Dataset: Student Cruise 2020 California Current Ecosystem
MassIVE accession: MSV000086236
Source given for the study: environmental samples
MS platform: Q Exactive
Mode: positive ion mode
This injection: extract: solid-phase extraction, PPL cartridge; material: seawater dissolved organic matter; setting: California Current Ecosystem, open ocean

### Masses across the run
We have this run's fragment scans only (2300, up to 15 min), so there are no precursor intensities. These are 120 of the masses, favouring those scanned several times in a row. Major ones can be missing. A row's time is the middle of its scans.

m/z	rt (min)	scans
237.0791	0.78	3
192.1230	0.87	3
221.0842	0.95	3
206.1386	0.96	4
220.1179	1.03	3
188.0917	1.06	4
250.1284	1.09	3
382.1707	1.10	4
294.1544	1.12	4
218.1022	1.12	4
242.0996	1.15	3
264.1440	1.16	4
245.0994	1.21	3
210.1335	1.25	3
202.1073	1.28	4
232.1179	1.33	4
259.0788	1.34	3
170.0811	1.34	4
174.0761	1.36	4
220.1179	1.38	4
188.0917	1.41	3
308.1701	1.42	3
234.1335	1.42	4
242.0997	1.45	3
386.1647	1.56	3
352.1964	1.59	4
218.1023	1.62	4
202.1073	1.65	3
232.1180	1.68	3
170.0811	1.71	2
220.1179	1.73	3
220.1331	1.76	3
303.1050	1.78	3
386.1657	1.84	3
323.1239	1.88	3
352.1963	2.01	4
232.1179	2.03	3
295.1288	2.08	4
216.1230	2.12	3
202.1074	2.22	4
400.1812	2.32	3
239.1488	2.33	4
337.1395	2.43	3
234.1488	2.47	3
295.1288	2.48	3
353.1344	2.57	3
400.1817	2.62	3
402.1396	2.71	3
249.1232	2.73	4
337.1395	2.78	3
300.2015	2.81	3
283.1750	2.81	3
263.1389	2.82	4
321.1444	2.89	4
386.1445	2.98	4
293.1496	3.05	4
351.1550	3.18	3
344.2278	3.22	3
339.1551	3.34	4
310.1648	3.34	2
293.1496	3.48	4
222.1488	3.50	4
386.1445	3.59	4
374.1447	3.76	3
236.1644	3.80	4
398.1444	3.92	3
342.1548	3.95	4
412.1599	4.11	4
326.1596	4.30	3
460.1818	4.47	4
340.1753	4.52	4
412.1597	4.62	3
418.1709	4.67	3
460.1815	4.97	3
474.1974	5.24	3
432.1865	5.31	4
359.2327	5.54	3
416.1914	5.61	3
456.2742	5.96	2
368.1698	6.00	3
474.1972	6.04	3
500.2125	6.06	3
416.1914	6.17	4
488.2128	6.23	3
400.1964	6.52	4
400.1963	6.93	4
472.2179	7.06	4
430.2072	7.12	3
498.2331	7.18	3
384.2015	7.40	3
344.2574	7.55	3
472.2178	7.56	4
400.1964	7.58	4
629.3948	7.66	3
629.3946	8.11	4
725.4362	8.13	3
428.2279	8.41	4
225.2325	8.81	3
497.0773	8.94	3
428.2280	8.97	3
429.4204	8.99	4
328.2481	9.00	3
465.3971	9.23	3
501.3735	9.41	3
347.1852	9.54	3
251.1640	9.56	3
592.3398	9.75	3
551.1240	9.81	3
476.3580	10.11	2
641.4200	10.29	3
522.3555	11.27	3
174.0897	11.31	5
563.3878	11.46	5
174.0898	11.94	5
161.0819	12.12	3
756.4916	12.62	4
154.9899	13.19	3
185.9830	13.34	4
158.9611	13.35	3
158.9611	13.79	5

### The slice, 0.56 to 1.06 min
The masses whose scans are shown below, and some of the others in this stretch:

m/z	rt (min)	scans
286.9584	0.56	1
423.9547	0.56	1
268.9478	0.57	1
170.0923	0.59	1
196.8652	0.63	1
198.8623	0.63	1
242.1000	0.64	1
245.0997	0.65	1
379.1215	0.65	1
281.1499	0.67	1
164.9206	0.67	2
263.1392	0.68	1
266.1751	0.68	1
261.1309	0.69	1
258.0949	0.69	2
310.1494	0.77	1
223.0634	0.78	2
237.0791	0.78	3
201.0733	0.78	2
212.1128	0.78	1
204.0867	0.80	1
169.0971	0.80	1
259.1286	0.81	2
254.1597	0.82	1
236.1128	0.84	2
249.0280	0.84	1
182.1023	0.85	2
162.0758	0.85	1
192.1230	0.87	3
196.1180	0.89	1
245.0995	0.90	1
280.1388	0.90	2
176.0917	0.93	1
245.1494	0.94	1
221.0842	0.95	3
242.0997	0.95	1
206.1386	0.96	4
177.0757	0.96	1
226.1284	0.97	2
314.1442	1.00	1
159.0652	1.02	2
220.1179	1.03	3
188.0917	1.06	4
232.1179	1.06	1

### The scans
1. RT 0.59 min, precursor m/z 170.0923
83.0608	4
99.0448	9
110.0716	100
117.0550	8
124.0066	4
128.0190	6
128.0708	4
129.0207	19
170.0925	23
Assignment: Likely formula C7H11N3O2 ([M+H]+, ion C7H12N3O2+).
Ranked candidates for C7H11N3O2 [M+H]+:
  0.29 Histidine methyl ester, COC(=O)C(N)Cc1c[nH]cn1
  0.04 CC(=O)OC(N)Cc1cnc[nH]1 (in silico)
  0.67 something else
Peak assignments:
  83.0608 C4H7N2+
  99.0448 C5H7O2+
  110.0716 C5H8N3+
  128.0708 C6H10NO2+
  170.0925 C7H12N3O2+ (precursor)

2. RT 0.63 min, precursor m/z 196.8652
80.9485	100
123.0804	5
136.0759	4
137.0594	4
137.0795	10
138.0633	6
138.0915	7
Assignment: No annotation.

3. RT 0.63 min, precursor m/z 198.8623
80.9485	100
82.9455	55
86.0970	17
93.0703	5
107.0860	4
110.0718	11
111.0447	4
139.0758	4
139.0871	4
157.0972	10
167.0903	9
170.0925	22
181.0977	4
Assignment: Unknown.

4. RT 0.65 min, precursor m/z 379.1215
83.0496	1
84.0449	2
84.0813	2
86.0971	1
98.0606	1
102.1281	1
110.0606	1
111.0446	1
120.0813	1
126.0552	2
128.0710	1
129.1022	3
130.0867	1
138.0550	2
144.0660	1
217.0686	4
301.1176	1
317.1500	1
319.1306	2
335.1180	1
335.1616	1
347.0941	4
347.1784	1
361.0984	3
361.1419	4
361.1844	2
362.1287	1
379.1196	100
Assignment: Neutral losses: C6H10O5 to 217.0686. Small ions: 144.0660 C6H10NO3+, 138.0550 C7H8NO2+, 130.0867 C6H12NO2+, 129.1022 C6H13N2O+, 128.0710 C6H10NO2+, 126.0552 C6H8NO2+, 120.0813 C8H10N+, 111.0446 C6H7O2+, 110.0606 C6H8NO+, 102.1281 C6H16N+, 98.0606 C5H8NO+, 86.0971 C5H12N+, 84.0813 C5H10N+, 84.0449 C4H6NO+, 83.0496 C5H7O+.

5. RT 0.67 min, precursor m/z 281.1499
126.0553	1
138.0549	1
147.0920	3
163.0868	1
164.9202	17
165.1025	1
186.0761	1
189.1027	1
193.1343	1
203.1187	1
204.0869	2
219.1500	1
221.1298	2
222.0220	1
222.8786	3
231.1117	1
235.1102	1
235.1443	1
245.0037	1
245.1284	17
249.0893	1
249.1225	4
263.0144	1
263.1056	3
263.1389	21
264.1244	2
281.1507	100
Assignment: Composition C14H21N2O4+; not identified further. Another ion of the same compound would help confirm this.
Peak assignments:
  126.0553 C6H8NO2+
  138.0549 C7H8NO2+
  147.0920 C9H11N2+
  163.0868 C9H11N2O+
  165.1025 C9H13N2O+
  186.0761 C8H12NO4+
  189.1027 C11H13N2O+
  193.1343 C11H17N2O+
  203.1187 C12H15N2O+
  219.1500 C13H19N2O+
  221.1298 C12H17N2O2+
  235.1443 C13H19N2O2+
  245.1284 C14H17N2O2+
  263.1389 C14H19N2O3+
  264.1244 C14H18NO4+
  281.1507 C14H21N2O4+ (precursor)

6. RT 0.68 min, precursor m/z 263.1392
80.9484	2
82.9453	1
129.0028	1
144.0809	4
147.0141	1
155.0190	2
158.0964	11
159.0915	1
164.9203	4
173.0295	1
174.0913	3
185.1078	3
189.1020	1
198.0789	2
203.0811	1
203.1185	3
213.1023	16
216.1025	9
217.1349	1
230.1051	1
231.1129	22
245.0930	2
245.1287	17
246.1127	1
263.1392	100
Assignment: Composition C14H19N2O3+; not identified further.
Peak assignments:
  144.0809 C10H10N+
  158.0964 C11H12N+
  159.0915 C10H11N2+
  174.0913 C11H12NO+
  185.1078 C12H13N2+
  189.1020 C11H13N2O+
  203.0811 C11H11N2O2+
  203.1185 C12H15N2O+
  213.1023 C13H13N2O+
  216.1025 C13H14NO2+
  217.1349 C13H17N2O+
  231.1129 C13H15N2O2+
  245.1287 C14H17N2O2+
  246.1127 C14H16NO3+
  263.1392 C14H19N2O3+ (precursor)

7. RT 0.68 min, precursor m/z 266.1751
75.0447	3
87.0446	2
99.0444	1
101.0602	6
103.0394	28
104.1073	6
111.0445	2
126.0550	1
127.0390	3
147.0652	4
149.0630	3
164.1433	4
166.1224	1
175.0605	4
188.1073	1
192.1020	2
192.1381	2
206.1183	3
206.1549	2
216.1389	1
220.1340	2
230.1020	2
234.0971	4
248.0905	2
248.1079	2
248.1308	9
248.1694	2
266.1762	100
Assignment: Composition C15H24NO3+; not identified further.
Peak assignments:
  75.0447 C3H7O2+
  87.0446 C4H7O2+
  99.0444 C5H7O2+
  101.0602 C5H9O2+
  103.0394 C4H7O3+
  104.1073 C5H14NO+
  111.0445 C6H7O2+
  126.0550 C6H8NO2+
  127.0390 C6H7O3+
  164.1433 C11H18N+
  166.1224 C10H16NO+
  188.1073 C12H14NO+
  192.1020 C11H14NO2+
  192.1381 C12H18NO+
  206.1183 C12H16NO2+
  206.1549 C13H20NO+
  216.1389 C14H18NO+
  220.1340 C13H18NO2+
  266.1762 C15H24NO3+ (precursor)

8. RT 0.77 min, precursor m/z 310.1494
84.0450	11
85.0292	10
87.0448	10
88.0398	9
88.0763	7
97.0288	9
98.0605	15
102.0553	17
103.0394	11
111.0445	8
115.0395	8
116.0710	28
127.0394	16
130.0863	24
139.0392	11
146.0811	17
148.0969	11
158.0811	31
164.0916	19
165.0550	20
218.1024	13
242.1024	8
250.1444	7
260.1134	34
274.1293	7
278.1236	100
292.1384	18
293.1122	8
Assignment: Composition C12H24NO8+; not identified further.
Peak assignments:
  84.0450 C4H6NO+
  85.0292 C4H5O2+
  87.0448 C4H7O2+
  88.0398 C3H6NO2+
  88.0763 C4H10NO+
  97.0288 C5H5O2+
  98.0605 C5H8NO+
  102.0553 C4H8NO2+
  103.0394 C4H7O3+
  111.0445 C6H7O2+
  115.0395 C5H7O3+
  116.0710 C5H10NO2+
  127.0394 C6H7O3+
  130.0863 C6H12NO2+
  139.0392 C7H7O3+
  146.0811 C6H12NO3+
  148.0969 C6H14NO3+
  158.0811 C7H12NO3+
  164.0916 C6H14NO4+
  165.0550 C9H9O3+
  218.1024 C9H16NO5+
  242.1024 C11H16NO5+
  260.1134 C11H18NO6+
  274.1293 C12H20NO6+
  278.1236 C11H20NO7+

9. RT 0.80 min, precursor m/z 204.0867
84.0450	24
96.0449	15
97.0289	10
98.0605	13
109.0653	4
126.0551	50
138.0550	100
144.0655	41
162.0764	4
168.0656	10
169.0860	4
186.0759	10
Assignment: Composition C8H14NO5+; not identified further. May be an in-source fragment.
Peak assignments:
  84.0450 C4H6NO+
  96.0449 C5H6NO+
  97.0289 C5H5O2+
  98.0605 C5H8NO+
  109.0653 C7H9O+
  126.0551 C6H8NO2+
  138.0550 C7H8NO2+
  144.0655 C6H10NO3+
  162.0764 C6H12NO4+
  168.0656 C8H10NO3+
  186.0759 C8H12NO4+

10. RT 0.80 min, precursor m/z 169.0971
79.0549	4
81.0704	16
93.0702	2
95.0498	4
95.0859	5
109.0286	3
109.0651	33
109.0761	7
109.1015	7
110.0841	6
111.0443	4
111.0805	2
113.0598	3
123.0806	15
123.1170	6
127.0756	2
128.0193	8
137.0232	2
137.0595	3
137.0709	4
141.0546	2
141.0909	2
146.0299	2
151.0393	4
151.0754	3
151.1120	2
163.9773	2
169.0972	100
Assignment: Composition C8H13N2O2+; not identified further.
Peak assignments:
  79.0549 C6H7+
  81.0704 C6H9+
  93.0702 C7H9+
  95.0498 C6H7O+
  95.0859 C7H11+
  109.0286 C6H5O2+
  109.0651 C7H9O+
  109.0761 C6H9N2+
  111.0443 C6H7O2+
  111.0805 C7H11O+
  113.0598 C6H9O2+
  127.0756 C7H11O2+
  137.0709 C7H9N2O+
  169.0972 C8H13N2O2+ (precursor)

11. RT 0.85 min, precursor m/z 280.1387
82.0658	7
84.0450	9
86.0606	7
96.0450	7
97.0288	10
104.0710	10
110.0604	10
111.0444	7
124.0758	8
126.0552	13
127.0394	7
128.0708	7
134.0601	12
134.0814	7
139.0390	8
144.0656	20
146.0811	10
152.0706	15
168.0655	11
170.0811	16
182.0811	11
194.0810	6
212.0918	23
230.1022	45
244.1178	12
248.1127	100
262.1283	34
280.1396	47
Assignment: Likely formula C11H21NO7 ([M+H]+, ion C11H22NO7+). Class: Organooxygen compounds.
Peak assignments:
  82.0658 C5H8N+
  84.0450 C4H6NO+
  86.0606 C4H8NO+
  96.0450 C5H6NO+
  97.0288 C5H5O2+
  104.0710 C4H10NO2+
  110.0604 C6H8NO+
  111.0444 C6H7O2+
  124.0758 C7H10NO+
  126.0552 C6H8NO2+
  127.0394 C6H7O3+
  128.0708 C6H10NO2+
  134.0601 C8H8NO+
  134.0814 C5H12NO3+
  139.0390 C7H7O3+
  144.0656 C6H10NO3+
  146.0811 C6H12NO3+
  152.0706 C8H10NO2+
  168.0655 C8H10NO3+
  170.0811 C8H12NO3+
  182.0811 C9H12NO3+
  194.0810 C10H12NO3+
  212.0918 C10H14NO4+
  230.1022 C10H16NO5+
  244.1178 C11H18NO5+
  248.1127 C10H18NO6+
  262.1283 C11H20NO6+
  280.1396 C11H22NO7+ (precursor)

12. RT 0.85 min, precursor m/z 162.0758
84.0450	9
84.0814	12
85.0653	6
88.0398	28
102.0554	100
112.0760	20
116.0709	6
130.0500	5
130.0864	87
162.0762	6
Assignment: Likely formula C6H11NO4 ([M+H]+, ion C6H12NO4+).
Peak assignments:
  84.0450 C4H6NO+
  84.0814 C5H10N+
  85.0653 C5H9O+
  88.0398 C3H6NO2+
  102.0554 C4H8NO2+
  116.0709 C5H10NO2+
  130.0500 C5H8NO3+
  162.0762 C6H12NO4+ (precursor)

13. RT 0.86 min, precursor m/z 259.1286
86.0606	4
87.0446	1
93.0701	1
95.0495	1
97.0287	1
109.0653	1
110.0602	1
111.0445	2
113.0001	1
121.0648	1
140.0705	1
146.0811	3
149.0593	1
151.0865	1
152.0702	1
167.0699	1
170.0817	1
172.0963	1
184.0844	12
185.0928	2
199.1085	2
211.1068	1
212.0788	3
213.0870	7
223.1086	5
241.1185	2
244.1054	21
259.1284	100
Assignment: Likely formula C11H18N2O5 ([M+H]+, ion C11H19N2O5+).
Ranked candidates for C11H18N2O5 [M+H]+:
  0.29 aplysiapalythine C, CN=C1CC(O)(CO)CC(NCC(=O)O)=C1OC
  0.06 COC1=C(NC=C(O)CO)CC(O)(CO)CC1=N (in silico)
  0.65 something else
Peak assignments:
  86.0606 C4H8NO+
  87.0446 C4H7O2+
  93.0701 C7H9+
  95.0495 C6H7O+
  97.0287 C5H5O2+
  109.0653 C7H9O+
  110.0602 C6H8NO+
  111.0445 C6H7O2+
  121.0648 C8H9O+
  140.0705 C7H10NO2+
  146.0811 C6H12NO3+
  149.0593 C9H9O2+
  151.0865 C8H11N2O+
  152.0702 C8H10NO2+
  167.0699 C9H11O3+
  170.0817 C8H12NO3+
  172.0963 C8H14NO3+
  184.0844 C8H12N2O3+•
  185.0928 C8H13N2O3+
  199.1085 C9H15N2O3+
  212.0788 C9H12N2O4+•
  213.0870 C9H13N2O4+
  223.1086 C11H15N2O3+
  241.1185 C11H17N2O4+
  244.1054 C10H16N2O5+•
  259.1284 C11H19N2O5+ (precursor)

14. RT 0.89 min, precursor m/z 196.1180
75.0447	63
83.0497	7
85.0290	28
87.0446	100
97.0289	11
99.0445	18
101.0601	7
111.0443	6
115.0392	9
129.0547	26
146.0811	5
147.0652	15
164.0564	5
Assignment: Composition C7H18NO5+; not identified further.
Peak assignments:
  75.0447 C3H7O2+
  83.0497 C5H7O+
  85.0290 C4H5O2+
  87.0446 C4H7O2+
  97.0289 C5H5O2+
  99.0445 C5H7O2+
  101.0601 C5H9O2+
  111.0443 C6H7O2+
  115.0392 C5H7O3+
  129.0547 C6H9O3+
  147.0652 C6H11O4+

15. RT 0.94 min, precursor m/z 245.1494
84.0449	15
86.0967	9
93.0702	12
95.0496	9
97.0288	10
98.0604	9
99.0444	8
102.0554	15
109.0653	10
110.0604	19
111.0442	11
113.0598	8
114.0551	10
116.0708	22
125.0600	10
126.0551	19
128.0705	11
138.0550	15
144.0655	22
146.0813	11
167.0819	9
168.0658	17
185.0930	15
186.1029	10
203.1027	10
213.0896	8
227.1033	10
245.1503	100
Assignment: Composition C11H21N2O4+; not identified further.
Peak assignments:
  84.0449 C4H6NO+
  86.0967 C5H12N+
  93.0702 C7H9+
  95.0496 C6H7O+
  97.0288 C5H5O2+
  98.0604 C5H8NO+
  99.0444 C5H7O2+
  102.0554 C4H8NO2+
  109.0653 C7H9O+
  110.0604 C6H8NO+
  111.0442 C6H7O2+
  113.0598 C6H9O2+
  114.0551 C5H8NO2+
  116.0708 C5H10NO2+
  125.0600 C7H9O2+
  126.0551 C6H8NO2+
  128.0705 C6H10NO2+
  144.0655 C6H10NO3+
  146.0813 C6H12NO3+
  167.0819 C8H11N2O2+
  168.0658 C8H10NO3+
  185.0930 C8H13N2O3+
  203.1027 C8H15N2O4+
  245.1503 C11H21N2O4+ (precursor)

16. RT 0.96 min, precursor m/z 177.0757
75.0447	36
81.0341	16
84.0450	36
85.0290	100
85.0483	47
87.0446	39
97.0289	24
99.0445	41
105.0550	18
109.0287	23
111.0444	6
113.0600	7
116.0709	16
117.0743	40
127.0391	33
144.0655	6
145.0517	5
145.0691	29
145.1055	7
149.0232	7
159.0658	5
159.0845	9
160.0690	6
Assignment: Composition C7H13O5+; not identified further. May be an in-source fragment.
Peak assignments:
  75.0447 C3H7O2+
  81.0341 C5H5O+
  85.0290 C4H5O2+
  87.0446 C4H7O2+
  97.0289 C5H5O2+
  99.0445 C5H7O2+
  105.0550 C4H9O3+
  109.0287 C6H5O2+
  111.0444 C6H7O2+
  113.0600 C6H9O2+
  127.0391 C6H7O3+
  159.0658 C7H11O4+

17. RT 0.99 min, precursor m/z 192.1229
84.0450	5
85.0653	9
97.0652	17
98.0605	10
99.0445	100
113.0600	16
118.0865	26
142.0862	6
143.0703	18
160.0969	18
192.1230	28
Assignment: Composition C8H18NO4+; not identified further.
Peak assignments:
  84.0450 C4H6NO+
  85.0653 C5H9O+
  97.0652 C6H9O+
  98.0605 C5H8NO+
  99.0445 C5H7O2+
  113.0600 C6H9O2+
  118.0865 C5H12NO2+
  142.0862 C7H12NO2+
  143.0703 C7H11O3+
  160.0969 C7H14NO3+
  192.1230 C8H18NO4+ (precursor)

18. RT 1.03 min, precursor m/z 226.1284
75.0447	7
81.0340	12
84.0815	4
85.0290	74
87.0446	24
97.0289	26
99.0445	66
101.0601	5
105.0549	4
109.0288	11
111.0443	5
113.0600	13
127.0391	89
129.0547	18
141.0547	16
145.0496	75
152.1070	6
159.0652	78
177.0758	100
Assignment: Likely formula C8H16O6 ([M+NH4]+, ion C8H20NO6+). Class: Organooxygen compounds.
Peak assignments:
  75.0447 C3H7O2+
  81.0340 C5H5O+
  85.0290 C4H5O2+
  87.0446 C4H7O2+
  97.0289 C5H5O2+
  99.0445 C5H7O2+
  101.0601 C5H9O2+
  105.0549 C4H9O3+
  109.0288 C6H5O2+
  111.0443 C6H7O2+
  113.0600 C6H9O2+
  127.0391 C6H7O3+
  129.0547 C6H9O3+
  141.0547 C7H9O3+
  145.0496 C6H9O4+
  159.0652 C7H11O4+
  177.0758 C7H13O5+

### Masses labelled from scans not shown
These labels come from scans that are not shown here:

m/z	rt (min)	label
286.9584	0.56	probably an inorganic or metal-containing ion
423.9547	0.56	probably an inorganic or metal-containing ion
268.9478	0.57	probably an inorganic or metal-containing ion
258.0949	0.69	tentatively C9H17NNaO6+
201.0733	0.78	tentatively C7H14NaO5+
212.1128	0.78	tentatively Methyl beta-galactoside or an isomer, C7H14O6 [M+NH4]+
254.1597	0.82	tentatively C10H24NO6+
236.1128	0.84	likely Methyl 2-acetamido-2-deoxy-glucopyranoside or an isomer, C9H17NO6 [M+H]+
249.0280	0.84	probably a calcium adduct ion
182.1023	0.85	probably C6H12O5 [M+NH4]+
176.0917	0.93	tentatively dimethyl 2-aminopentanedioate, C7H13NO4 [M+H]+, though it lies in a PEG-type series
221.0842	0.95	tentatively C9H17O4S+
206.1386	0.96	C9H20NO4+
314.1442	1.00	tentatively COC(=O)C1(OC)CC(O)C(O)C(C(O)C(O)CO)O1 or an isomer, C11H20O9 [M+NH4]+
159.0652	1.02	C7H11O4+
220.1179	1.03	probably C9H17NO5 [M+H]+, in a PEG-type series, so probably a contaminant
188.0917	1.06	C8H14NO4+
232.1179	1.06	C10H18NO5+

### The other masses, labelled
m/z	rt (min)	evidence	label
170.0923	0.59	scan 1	probably C7H11N3O2 [M+H]+
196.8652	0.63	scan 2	not assigned
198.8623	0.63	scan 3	not assigned
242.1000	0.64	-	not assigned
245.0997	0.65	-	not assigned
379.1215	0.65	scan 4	not assigned
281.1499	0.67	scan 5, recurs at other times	probably C14H21N2O4+ (perhaps background, or a peak's tail)
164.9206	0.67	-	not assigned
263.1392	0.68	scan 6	C14H19N2O3+
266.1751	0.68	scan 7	C15H24NO3+
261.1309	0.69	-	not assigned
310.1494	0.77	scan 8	C12H24NO8+
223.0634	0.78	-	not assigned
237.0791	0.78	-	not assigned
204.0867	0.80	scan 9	C8H14NO5+
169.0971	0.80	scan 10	C8H13N2O2+
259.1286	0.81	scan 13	probably C11H18N2O5 [M+H]+
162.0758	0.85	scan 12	probably C6H11NO4 [M+H]+
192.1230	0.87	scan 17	C8H18NO4+
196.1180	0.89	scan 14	C7H18NO5+
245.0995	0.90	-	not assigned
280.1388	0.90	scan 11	probably C11H21NO7 [M+H]+
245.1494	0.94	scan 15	C11H21N2O4+
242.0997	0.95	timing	probably [M+Na]+ of the molecule that gives 220.1179 (C9H17NO5), in a PEG-type series, so probably a contaminant
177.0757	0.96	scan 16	C7H13O5+
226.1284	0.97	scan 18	probably C8H16O6 [M+NH4]+

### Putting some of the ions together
- At 1.03 min, 2 masses probably come from one molecule, C9H17NO5, in a PEG-type series, so probably a contaminant: 220.1179 [M+H]+ and 242.0997 [M+Na]+.